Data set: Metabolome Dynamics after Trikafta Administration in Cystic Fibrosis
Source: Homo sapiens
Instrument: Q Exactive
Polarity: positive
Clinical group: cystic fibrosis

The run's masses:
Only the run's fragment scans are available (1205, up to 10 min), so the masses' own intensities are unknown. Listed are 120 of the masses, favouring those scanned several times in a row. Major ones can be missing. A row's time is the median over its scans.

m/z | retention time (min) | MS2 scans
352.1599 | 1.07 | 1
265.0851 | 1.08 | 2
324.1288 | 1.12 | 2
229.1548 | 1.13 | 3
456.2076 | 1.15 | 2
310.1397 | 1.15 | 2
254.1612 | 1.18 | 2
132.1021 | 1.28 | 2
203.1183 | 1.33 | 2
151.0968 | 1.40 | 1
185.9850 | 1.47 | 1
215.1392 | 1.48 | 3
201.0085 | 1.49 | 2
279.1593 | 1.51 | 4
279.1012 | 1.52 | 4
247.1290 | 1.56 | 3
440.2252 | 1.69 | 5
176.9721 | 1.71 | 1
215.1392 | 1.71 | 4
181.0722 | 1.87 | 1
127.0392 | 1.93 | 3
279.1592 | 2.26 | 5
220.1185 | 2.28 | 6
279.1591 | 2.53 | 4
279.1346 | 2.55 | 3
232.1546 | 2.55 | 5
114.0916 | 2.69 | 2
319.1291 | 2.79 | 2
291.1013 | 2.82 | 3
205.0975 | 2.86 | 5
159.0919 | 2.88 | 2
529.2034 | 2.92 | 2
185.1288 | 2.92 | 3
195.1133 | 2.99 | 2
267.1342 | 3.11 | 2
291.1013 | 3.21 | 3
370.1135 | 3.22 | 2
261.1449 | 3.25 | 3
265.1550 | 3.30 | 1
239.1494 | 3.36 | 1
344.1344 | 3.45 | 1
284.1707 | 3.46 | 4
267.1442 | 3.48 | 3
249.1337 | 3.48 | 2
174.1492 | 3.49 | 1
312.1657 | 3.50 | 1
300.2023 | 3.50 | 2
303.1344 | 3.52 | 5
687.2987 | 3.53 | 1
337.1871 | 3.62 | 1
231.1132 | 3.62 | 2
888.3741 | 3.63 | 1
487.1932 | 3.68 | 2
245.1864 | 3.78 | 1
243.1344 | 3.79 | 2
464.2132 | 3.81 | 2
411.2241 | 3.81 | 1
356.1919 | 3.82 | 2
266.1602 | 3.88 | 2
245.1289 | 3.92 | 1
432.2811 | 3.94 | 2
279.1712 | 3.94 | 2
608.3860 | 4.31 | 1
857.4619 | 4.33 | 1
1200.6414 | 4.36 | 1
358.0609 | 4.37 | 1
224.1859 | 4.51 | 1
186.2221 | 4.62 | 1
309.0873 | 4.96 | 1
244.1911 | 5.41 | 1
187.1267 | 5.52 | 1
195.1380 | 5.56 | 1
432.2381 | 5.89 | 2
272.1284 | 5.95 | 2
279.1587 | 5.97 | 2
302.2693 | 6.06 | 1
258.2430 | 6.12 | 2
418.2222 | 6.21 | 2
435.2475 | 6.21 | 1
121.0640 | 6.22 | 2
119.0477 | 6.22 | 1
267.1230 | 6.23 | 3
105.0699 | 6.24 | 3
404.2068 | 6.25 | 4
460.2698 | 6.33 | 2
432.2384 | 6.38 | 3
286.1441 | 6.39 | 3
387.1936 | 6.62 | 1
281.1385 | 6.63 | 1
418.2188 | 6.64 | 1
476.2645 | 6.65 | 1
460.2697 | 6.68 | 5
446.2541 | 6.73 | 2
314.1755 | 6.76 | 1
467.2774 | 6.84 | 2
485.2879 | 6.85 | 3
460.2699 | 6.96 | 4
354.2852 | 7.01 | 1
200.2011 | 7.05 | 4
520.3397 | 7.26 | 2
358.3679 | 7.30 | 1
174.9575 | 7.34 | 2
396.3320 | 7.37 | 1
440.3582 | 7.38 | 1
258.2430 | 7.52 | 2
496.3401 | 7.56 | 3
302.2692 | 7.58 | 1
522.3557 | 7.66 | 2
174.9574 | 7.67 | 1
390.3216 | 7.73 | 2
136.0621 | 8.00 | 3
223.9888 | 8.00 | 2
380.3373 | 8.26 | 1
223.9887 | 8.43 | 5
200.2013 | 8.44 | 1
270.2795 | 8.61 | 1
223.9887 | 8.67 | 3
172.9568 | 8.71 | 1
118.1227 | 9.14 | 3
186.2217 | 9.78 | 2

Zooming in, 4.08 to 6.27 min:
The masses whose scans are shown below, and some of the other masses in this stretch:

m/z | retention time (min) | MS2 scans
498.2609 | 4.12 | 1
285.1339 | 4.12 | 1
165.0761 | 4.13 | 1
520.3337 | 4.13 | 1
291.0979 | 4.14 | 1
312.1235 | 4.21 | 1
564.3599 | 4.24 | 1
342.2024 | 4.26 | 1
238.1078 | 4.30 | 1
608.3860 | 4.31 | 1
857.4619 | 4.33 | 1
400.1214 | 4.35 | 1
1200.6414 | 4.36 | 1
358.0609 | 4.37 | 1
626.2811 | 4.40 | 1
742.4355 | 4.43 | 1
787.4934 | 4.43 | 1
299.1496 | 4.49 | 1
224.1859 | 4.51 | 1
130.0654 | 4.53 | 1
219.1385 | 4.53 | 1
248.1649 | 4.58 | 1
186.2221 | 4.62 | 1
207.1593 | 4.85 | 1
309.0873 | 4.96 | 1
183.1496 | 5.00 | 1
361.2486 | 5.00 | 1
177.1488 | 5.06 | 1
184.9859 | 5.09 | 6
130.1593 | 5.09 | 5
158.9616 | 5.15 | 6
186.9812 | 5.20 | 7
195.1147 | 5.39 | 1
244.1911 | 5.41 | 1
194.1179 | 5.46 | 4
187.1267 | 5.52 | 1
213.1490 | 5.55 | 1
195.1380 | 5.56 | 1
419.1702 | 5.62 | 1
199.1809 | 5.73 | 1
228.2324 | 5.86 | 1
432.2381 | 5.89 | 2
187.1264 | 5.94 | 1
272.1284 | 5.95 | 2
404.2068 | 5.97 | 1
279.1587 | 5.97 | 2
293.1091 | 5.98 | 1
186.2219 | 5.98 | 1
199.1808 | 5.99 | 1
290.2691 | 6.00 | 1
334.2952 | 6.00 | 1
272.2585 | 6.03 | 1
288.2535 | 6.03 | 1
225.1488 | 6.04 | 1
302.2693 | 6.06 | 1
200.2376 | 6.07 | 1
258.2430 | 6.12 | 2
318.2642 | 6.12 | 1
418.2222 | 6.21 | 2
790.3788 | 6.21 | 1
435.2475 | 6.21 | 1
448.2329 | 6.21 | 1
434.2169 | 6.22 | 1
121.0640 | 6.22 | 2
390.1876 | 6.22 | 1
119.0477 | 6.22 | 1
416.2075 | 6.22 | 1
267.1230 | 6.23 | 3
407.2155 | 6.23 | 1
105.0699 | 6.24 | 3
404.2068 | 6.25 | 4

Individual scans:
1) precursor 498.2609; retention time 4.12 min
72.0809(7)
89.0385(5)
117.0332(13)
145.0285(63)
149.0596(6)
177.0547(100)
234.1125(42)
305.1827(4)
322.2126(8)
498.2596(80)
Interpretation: Di-feruloyl-spermidine, COc1cc(C=CC(=O)NCCCCNCCCNC(=O)C=Cc2ccc(O)c(OC)c2)ccc1O or a close isomer (C27H35N3O6, [M+H]+). (p = 0.93).
Peaks:
498.2596 C27H36N3O6+ (precursor)
322.2126 C17H28N3O3+ (C10H8O3 lost)
234.1125 C13H16NO3+
177.0547 C10H9O3+
149.0596 C9H9O2+
145.0285 C9H5O2+
117.0332 C8H5O+
89.0385 C7H5+
72.0809 C4H10N+
Ranked candidates for C27H35N3O6 [M+H]+:
0.39 Di-feruloyl-spermidine, COc1cc(C=CC(=O)NCCCCNCCCNC(=O)C=Cc2ccc(O)c(OC)c2)ccc1O
0.14 COc1cc(C=CC(=O)NCCCN(CCCCN)C(=O)C=Cc2ccc(O)c(OC)c2)ccc1O
0.10 COc1cc(C=CC(=O)NCCCCN(CCCN)C(=O)C=Cc2ccc(O)c(OC)c2)ccc1O
0.37 not listed

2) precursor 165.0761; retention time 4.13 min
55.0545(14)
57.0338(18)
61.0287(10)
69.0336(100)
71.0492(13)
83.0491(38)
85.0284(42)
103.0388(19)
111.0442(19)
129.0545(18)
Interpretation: The ion is C6H13O5+. (p = 1.00).
Peaks:
129.0545 C6H9O3+ (2 H2O lost)
111.0442 C6H7O2+ (3 H2O lost)
103.0388 C4H7O3+ (C2H6O2 lost)
85.0284 C4H5O2+
83.0491 C5H7O+
71.0492 C4H7O+ (C2H6O4 lost)
69.0336 C4H5O+
61.0287 C2H5O2+ (C4H8O3 lost)
57.0338 C3H5O+ (C3H8O4 lost)
55.0545 C4H7+ (C2H6O5 lost)

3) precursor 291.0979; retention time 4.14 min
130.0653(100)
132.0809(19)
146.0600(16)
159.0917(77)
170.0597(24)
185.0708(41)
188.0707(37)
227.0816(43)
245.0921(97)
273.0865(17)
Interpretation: [M+H]+ of C14H14N2O5; best candidate, uncertain: Malonyltryptophan, O=C(O)CC(=O)NC(Cc1c[nH]c2ccccc12)C(=O)O. (p = 0.68). Class: Carboxylic acids and derivatives.
Peaks:
273.0865 C14H13N2O4+ (H2O lost)
245.0921 C13H13N2O3+ (CH2O2 lost)
227.0816 C13H11N2O2+ (CH2O2 + H2O lost)
188.0707 C11H10NO2+ (C3H5NO3 lost)
185.0708 C11H9N2O+ (C3H6O4 lost)
170.0597 C11H8NO+ (C3H7NO4 lost)
159.0917 C10H11N2+ (C4H4O5 lost)
146.0600 C9H8NO+ (C5H7NO4 lost)
132.0809 C9H10N+ (C5H5NO5 lost)
130.0653 C9H8N+ (C5H7NO5 lost)
Ranked candidates for C14H14N2O5 [M+H]+:
0.68 Malonyltryptophan, O=C(O)CC(=O)NC(Cc1c[nH]c2ccccc12)C(=O)O
0.32 not listed

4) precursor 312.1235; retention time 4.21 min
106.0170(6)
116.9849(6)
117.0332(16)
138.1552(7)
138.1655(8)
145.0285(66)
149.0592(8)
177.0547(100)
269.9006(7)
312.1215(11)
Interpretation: The ion is C18H18NO4+. (p = 1.00).
Peaks:
312.1215 C18H18NO4+ (precursor)
177.0547 C10H9O3+ (C8H9NO lost)
149.0592 C9H9O2+ (C9H9NO2 lost)
145.0285 C9H5O2+ (C9H13NO2 lost)
117.0332 C8H5O+ (C10H13NO3 lost)

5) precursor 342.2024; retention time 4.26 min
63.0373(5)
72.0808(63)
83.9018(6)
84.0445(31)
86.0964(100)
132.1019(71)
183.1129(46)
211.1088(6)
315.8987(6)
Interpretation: Ion C16H28N3O5+, likely [M+H]+ of C16H27N3O5; structure open. (p = 0.82). Class: Carboxylic acids and derivatives.
Peaks:
183.1129 C9H15N2O2+ (C7H13NO3 lost)
132.1019 C6H14NO2+
86.0964 C5H12N+
84.0445 C4H6NO+
72.0808 C4H10N+
Ranked candidates for C16H27N3O5 [M+H]+:
0.09 CC(C)CC(NC(=O)C(NC(=O)C1CCC(=O)N1)C(C)C)C(=O)O (in silico)
0.04 CCC(C)C(NC(=O)C(NC(=O)C1CCC(=O)N1)C(C)C)C(=O)O (in silico)
0.87 not listed

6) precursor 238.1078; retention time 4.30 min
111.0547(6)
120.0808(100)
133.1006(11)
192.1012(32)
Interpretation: Tentatively N-lactoyl-phenylalanine, CC(O)C(=O)NC(Cc1ccccc1)C(=O)O or a related isomer (C12H15NO4, [M+H]+). (p = 0.53).
Peaks:
192.1012 C11H14NO2+ (CH2O2 lost)
133.1006 C10H13+ (C2H3NO4 lost)
120.0808 C8H10N+ (C4H6O4 lost)
Ranked candidates for C12H15NO4 [M+H]+:
0.35 N-lactoyl-phenylalanine, CC(O)C(=O)NC(Cc1ccccc1)C(=O)O
0.08 2-[(2-methoxyacetyl)amino]-3-phenylpropanoic acid, COCC(=O)NC(Cc1ccccc1)C(=O)O
0.03 2-(ethoxycarbonylamino)-3-phenylpropanoic acid, CCOC(=O)NC(Cc1ccccc1)C(=O)O
0.54 not listed

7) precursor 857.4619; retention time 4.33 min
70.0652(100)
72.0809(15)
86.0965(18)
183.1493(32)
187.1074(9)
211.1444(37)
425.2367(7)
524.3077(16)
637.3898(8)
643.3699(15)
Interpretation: Ion C38H65N8O14+, likely [M+H]+ of C38H64N8O14; structure open. (p = 0.96).
Peaks:
211.1444 C11H19N2O2+
187.1074 C8H15N2O3+
183.1493 C10H19N2O+
86.0965 C5H12N+
72.0809 C4H10N+
70.0652 C4H8N+

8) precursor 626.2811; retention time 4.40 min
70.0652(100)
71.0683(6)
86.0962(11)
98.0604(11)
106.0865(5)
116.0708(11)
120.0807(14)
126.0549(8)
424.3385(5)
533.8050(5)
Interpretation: Formula candidates: C30H44NO13+, score 0.78. Fragments with one fitting formula: 126.0549 C6H8NO2+, 120.0807 C8H10N+, 116.0708 C5H10NO2+, 98.0604 C5H8NO+, 86.0962 C5H12N+, 70.0652 C4H8N+. Often a marker: 70.0652 (proline immonium); isomers are possible.

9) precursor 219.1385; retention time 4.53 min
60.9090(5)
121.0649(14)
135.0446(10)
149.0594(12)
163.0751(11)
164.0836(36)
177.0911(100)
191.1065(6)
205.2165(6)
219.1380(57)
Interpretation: The ion is C14H19O2+. (p = 0.99).
Peaks:
219.1380 C14H19O2+ (precursor)
191.1065 C12H15O2+ (C2H4 lost)
177.0911 C11H13O2+ (C3H6 lost)
164.0836 C10H12O2+•
163.0751 C10H11O2+ (C4H8 lost)
149.0594 C9H9O2+ (C5H10 lost)
135.0446 C8H7O2+ (C6H12 lost)
121.0649 C8H9O+ (C6H10O lost)
Ranked candidates for C14H18O2 [M+H]+:
0.12 2,2,7,7-tetramethyl-3,6-dihydrofuro[3,2-g][1]benzofuran, CC1(C)Cc2ccc3c(c2O1)OC(C)(C)C3
0.05 3,8-dimethyl-2,3,4,7,8,9-hexahydropyrano[2,3-g]chromene, CC1COc2cc3c(cc2C1)OCC(C)C3
0.04 2,2-dimethyl-7-(2-methylprop-2-enoxy)-3H-1-benzofuran, C=C(C)COc1cccc2c1OC(C)(C)C2
0.79 not listed

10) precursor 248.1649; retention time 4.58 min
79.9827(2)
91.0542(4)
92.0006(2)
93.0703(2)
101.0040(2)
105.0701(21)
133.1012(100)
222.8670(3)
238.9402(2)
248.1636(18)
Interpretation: The ion is C15H22NO2+. (p = 1.00).
Peaks:
248.1636 C15H22NO2+ (precursor)
133.1012 C10H13+ (C5H9NO2 lost)
105.0701 C8H9+ (C7H13NO2 lost)
91.0542 C7H7+ (C8H15NO2 lost)

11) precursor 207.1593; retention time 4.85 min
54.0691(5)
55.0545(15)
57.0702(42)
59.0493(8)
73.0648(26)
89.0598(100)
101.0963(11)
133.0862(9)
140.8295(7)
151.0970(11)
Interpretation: Best structure, with high confidence: Triethylene glycol monobutyl ether, CCCCOCCOCCOCCO (C10H22O4, [M+H]+). (p = 0.90). Class: Organooxygen compounds.
Peaks:
151.0970 C6H15O4+ (piece *OCCOCCOCCO)
133.0862 C6H13O3+ (piece *CCOCCOCCO)
101.0963 C6H13O+ (piece *CCOCCCC)
89.0598 C4H9O2+ (piece *CCOCCO)
73.0648 C4H9O+ (piece *OCCCC)
59.0493 C3H7O+ (C7H16O3 lost)
57.0702 C4H9+ (piece *CCCC)
55.0545 C4H7+
Ranked candidates for C10H22O4 [M+H]+:
0.90 Triethylene glycol monobutyl ether, CCCCOCCOCCOCCO
0.10 not listed

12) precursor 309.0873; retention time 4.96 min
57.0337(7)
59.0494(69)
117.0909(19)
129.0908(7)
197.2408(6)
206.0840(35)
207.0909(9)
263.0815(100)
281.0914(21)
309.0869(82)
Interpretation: [M+H]+ of C17H12N2O4; best candidate, uncertain: Flazin, O=C(O)c1cc2c([nH]c3ccccc32)c(-c2ccc(CO)o2)n1. (p = 0.65). Class: Harmala alkaloids.
Peaks:
309.0869 C17H13N2O4+ (precursor)
281.0914 C16H13N2O3+ (CO lost)
263.0815 C16H11N2O2+ (CH2O2 lost)
207.0909 C14H11N2+ (C3H2O4 lost)
206.0840 C14H10N2+•
57.0337 C3H5O+
Ranked candidates for C17H12N2O4 [M+H]+:
0.65 Flazin, O=C(O)c1cc2c([nH]c3ccccc32)c(-c2ccc(CO)o2)n1
0.05 O=C1c2ncccc2-c2[nH]c(=O)c3cc(CO)c(CO)cc3c21
0.30 not listed

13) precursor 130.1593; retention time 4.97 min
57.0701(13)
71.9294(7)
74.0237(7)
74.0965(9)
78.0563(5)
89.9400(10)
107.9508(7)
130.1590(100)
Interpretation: The ion is C8H20N+.

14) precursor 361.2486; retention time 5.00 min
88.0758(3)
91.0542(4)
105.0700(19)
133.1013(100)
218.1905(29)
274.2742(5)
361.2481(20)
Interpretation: Ion C21H33N2O3+, likely [M+H]+ of C21H32N2O3; structure open. (p = 0.79).
Peaks:
361.2481 C21H33N2O3+ (precursor)
218.1905 C15H24N+ (C6H9NO3 lost)
133.1013 C10H13+
105.0700 C8H9+
Ranked candidates for C21H32N2O3 [M+H]+:
0.16 Istaroxime, CC12CCC3C(CC(=O)C4CC(=NOCCN)CCC43C)C1CCC2=O
0.84 not listed

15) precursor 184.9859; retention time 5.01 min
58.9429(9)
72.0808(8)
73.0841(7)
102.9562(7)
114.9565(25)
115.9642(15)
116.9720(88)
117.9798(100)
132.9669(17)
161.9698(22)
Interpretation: Likely inorganic or metal-containing ion. (p = 0.80)

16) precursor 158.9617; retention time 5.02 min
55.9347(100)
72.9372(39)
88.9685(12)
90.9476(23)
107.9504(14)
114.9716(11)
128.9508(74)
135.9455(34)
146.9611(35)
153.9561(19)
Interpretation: Likely salt cluster ion. (p = 0.80)

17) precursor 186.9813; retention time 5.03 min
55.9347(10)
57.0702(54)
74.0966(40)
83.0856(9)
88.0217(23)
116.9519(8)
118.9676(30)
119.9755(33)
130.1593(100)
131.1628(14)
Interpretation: Likely inorganic or metal-containing ion. A better scan would help confirm this. (p = 0.78)

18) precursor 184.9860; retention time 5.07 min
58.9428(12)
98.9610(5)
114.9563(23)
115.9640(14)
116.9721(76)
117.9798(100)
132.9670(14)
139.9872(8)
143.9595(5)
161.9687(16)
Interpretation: Likely inorganic or metal-containing ion. (p = 0.80)

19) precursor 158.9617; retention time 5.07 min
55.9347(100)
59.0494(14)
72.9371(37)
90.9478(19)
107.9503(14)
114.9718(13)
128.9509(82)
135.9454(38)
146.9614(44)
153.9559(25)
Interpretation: Likely salt cluster ion. (p = 0.80)

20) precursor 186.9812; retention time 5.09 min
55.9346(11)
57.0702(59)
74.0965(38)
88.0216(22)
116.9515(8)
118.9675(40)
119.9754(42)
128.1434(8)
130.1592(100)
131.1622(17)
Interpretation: Likely inorganic or metal-containing ion. A better scan would help confirm this. (p = 0.78)

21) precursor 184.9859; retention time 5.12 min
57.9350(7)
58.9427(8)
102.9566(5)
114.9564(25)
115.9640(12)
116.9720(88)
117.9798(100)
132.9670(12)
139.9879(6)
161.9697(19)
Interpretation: Likely inorganic or metal-containing ion. (p = 0.80)

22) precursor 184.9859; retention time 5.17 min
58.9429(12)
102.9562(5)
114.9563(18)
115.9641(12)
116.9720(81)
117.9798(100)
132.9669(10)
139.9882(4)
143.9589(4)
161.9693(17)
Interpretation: Likely inorganic or metal-containing ion. (p = 0.80)

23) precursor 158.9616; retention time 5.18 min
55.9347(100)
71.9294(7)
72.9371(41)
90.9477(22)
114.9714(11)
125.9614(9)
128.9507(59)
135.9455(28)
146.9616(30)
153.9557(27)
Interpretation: Likely salt cluster ion. (p = 0.80)

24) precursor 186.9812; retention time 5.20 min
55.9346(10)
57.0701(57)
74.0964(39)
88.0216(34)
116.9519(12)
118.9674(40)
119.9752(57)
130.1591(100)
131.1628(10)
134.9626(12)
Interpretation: Likely inorganic or metal-containing ion. A better scan would help confirm this. (p = 0.78)

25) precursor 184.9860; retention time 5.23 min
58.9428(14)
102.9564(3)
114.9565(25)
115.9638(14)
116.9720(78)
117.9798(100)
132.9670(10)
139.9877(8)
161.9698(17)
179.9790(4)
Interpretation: Likely inorganic or metal-containing ion. (p = 0.80)

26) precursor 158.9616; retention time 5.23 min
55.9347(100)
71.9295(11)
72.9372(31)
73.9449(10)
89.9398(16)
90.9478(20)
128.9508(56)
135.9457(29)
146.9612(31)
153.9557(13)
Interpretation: Likely salt cluster ion. (p = 0.80)

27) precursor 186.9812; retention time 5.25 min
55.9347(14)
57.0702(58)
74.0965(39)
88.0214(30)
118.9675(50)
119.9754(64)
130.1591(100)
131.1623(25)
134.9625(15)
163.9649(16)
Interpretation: Likely inorganic or metal-containing ion. A better scan would help confirm this. (p = 0.78)

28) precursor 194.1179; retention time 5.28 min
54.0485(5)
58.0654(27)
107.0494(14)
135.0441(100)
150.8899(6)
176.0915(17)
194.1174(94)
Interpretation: [M]+ of C11H16NO2; best candidate, uncertain: (4-carboxyphenyl)methyl-trimethylazanium, C[N+](C)(C)Cc1ccc(C(=O)O)cc1. (p = 0.57).
Peaks:
194.1174 C11H16NO2+ (precursor)
135.0441 C8H7O2+ (C3H9N lost)
107.0494 C7H7O+ (C4H9NO lost)
58.0654 C3H8N+ (C8H8O2 lost)
Ranked candidates for C11H16NO2 [M]+:
0.57 (4-carboxyphenyl)methyl-trimethylazanium, C[N+](C)(C)Cc1ccc(C(=O)O)cc1
0.06 (3-carboxyphenyl)methyl-trimethylazanium, C[N+](C)(C)Cc1cccc(C(=O)O)c1
0.37 not listed

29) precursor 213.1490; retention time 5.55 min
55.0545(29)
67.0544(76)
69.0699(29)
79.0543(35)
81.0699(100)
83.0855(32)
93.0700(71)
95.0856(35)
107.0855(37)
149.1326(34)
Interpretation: The ion is C12H21O3+. (p = 1.00).
Peaks:
149.1326 C11H17+ (CH2O2 + H2O lost)
107.0855 C8H11+ (C4H10O3 lost)
95.0856 C7H11+ (C5H10O3 lost)
93.0700 C7H9+ (C5H12O3 lost)
83.0855 C6H11+ (C6H10O3 lost)
81.0699 C6H9+ (C6H12O3 lost)
79.0543 C6H7+ (C6H14O3 lost)
69.0699 C5H9+ (C7H12O3 lost)
67.0544 C5H7+ (C7H14O3 lost)
55.0545 C4H7+ (C8H14O3 lost)

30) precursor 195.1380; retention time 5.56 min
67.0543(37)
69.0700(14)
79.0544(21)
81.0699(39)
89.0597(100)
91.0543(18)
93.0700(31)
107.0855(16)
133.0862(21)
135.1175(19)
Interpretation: The ion is C12H19O2+. (p = 1.00).
Peaks:
135.1175 C10H15+ (C2H4O2 lost)
107.0855 C8H11+ (C4H8O2 lost)
93.0700 C7H9+ (C5H10O2 lost)
91.0543 C7H7+ (C5H12O2 lost)
81.0699 C6H9+ (C6H10O2 lost)
79.0544 C6H7+ (C6H12O2 lost)
69.0700 C5H9+ (C7H10O2 lost)
67.0543 C5H7+ (C7H12O2 lost)

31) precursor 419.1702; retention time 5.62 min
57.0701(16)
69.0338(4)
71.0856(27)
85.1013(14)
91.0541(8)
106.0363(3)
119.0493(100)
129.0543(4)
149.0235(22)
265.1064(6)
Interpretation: Ion formula probably C22H27O8+. This ion alone may not settle the call. (p = 0.75).
Peaks:
265.1064 C14H17O5+ (C8H10O3 lost)
149.0235 C8H5O3+
119.0493 C8H7O+
91.0541 C7H7+
85.1013 C6H13+
71.0856 C5H11+
57.0701 C4H9+

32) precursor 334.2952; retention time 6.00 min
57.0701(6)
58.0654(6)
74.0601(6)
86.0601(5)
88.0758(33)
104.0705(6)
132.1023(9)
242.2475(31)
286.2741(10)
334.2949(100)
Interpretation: The ion is C18H40NO4+. (p = 0.97). Class: Organonitrogen compounds.
Peaks:
334.2949 C18H40NO4+ (precursor)
286.2741 C17H36NO2+ (CH4O2 lost)
242.2475 C15H32NO+ (C3H8O3 lost)
132.1023 C6H14NO2+
104.0705 C4H10NO2+
88.0758 C4H10NO+
86.0601 C4H8NO+
74.0601 C3H8NO+
58.0654 C3H8N+
57.0701 C4H9+

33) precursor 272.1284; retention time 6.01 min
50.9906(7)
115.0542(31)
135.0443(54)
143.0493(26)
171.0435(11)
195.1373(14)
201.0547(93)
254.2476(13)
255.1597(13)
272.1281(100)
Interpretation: The ion is C16H18NO3+. (p = 1.00).
Peaks:
272.1281 C16H18NO3+ (precursor)
201.0547 C12H9O3+ (C4H9N lost)
171.0435 C11H7O2+ (C5H11NO lost)
143.0493 C10H7O+ (C6H11NO2 lost)
135.0443 C8H7O2+ (C8H11NO lost)
115.0542 C9H7+ (C7H11NO3 lost)

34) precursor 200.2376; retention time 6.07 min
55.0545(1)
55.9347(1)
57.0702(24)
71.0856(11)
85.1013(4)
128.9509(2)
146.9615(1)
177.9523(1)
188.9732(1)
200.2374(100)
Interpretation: The ion is C13H30N+. (p = 1.00).
Peaks:
200.2374 C13H30N+ (precursor)
85.1013 C6H13+ (C7H17N lost)
71.0856 C5H11+ (C8H19N lost)
57.0702 C4H9+ (C9H21N lost)

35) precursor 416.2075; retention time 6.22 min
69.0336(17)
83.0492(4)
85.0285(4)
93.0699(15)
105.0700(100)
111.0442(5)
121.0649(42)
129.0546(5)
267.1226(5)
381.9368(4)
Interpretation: Formula only (level 4): ion C23H30NO6+; adduct uncertain.
Peaks:
267.1226 C14H19O5+ (C9H11NO lost)
129.0546 C6H9O3+
121.0649 C8H9O+
111.0442 C6H7O2+
105.0700 C8H9+
93.0699 C7H9+
83.0492 C5H7O+
69.0336 C4H5O+

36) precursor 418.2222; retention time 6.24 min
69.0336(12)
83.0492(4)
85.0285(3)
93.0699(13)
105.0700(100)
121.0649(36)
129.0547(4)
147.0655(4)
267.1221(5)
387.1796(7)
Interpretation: Level 4: C22H29N5O2 | [M+Na]+.
Peaks:
387.1796 C21H24N4NaO2+ (CH5N lost)
267.1221 C13H16N4NaO+ (C9H13NO lost)
121.0649 C8H9O+
105.0700 C8H9+
93.0699 C7H9+
69.0336 C4H5O+

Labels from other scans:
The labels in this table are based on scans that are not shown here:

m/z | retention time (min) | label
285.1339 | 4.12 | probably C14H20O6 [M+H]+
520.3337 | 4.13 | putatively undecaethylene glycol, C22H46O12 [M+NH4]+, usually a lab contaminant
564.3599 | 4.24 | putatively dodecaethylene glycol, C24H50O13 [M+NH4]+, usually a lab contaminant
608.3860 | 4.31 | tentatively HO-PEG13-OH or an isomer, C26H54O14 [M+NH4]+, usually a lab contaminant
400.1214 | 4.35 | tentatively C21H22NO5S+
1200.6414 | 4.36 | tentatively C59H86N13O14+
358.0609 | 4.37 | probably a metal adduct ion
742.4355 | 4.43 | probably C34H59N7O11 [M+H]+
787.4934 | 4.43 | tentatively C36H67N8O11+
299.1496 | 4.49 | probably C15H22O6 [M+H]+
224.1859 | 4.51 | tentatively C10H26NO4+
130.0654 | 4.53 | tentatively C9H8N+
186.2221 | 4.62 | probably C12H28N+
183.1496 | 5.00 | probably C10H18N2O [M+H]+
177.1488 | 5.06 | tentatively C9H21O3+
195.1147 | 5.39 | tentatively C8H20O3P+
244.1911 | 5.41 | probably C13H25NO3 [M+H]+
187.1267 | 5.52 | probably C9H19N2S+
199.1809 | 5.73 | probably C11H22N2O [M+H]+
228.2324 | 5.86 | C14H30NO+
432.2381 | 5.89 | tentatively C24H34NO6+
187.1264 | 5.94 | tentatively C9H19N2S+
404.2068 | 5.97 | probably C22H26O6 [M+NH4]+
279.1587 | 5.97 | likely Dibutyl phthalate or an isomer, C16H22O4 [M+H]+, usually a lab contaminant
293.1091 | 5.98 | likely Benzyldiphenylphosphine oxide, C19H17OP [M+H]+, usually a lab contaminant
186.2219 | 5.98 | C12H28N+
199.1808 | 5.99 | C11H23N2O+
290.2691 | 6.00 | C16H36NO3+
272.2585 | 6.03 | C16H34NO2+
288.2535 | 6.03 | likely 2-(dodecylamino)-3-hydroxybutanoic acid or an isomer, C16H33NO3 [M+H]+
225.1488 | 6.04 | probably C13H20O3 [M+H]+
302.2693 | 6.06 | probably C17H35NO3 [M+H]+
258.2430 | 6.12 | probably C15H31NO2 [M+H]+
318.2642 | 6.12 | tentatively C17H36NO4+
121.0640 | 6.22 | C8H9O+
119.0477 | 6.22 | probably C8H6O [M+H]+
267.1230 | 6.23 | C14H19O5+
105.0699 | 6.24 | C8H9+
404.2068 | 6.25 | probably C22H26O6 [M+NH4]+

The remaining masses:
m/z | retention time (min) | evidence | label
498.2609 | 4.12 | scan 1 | Di-feruloyl-spermidine or an isomer, C27H35N3O6 [M+H]+
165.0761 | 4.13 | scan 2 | C6H13O5+
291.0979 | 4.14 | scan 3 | tentatively Malonyltryptophan, C14H14N2O5 [M+H]+
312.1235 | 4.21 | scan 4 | C18H18NO4+
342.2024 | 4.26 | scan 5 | probably C16H27N3O5 [M+H]+
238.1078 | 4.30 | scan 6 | tentatively N-lactoyl-phenylalanine or an isomer, C12H15NO4 [M+H]+
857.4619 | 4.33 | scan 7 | probably C38H64N8O14 [M+H]+
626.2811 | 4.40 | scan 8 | unassigned
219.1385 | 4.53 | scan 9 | C14H19O2+
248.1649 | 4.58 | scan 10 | C15H22NO2+
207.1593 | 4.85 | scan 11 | Triethylene glycol monobutyl ether, C10H22O4 [M+H]+, usually a lab contaminant
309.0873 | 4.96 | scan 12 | tentatively Flazin, C17H12N2O4 [M+H]+
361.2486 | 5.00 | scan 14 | probably C21H32N2O3 [M+H]+
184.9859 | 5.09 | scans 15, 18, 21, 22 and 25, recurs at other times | probably an inorganic or metal-containing ion (perhaps background, or a peak's tail)
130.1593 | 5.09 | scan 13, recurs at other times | probably C8H20N+ (perhaps background, or a peak's tail)
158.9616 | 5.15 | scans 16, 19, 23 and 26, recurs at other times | probably a salt cluster ion (perhaps background, or a peak's tail)
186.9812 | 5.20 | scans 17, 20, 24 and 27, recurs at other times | probably an inorganic or metal-containing ion (perhaps background, or a peak's tail)
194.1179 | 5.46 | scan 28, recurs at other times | tentatively (4-carboxyphenyl)methyl-trimethylazanium, C11H16NO2 [M]+, usually a lab contaminant (perhaps background, or a peak's tail)
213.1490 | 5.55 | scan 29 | C12H21O3+
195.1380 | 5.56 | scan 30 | C12H19O2+
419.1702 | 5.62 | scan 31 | tentatively C22H27O8+
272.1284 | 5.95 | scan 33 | C16H18NO3+
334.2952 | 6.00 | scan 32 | C18H40NO4+
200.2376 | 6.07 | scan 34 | C13H30N+
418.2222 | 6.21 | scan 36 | probably C22H29N5O2 [M+Na]+
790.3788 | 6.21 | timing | probably [2M+NH4]+ of the molecule that gives 404.2068 (C22H26O6)
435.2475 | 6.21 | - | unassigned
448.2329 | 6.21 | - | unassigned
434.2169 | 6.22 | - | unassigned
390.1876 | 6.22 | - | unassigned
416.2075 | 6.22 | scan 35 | C23H30NO6+
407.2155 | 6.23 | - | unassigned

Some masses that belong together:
- At 6.25 min, 2 masses probably come from one molecule, C22H26O6: 404.2068 [M+NH4]+ and 790.3788 [2M+NH4]+.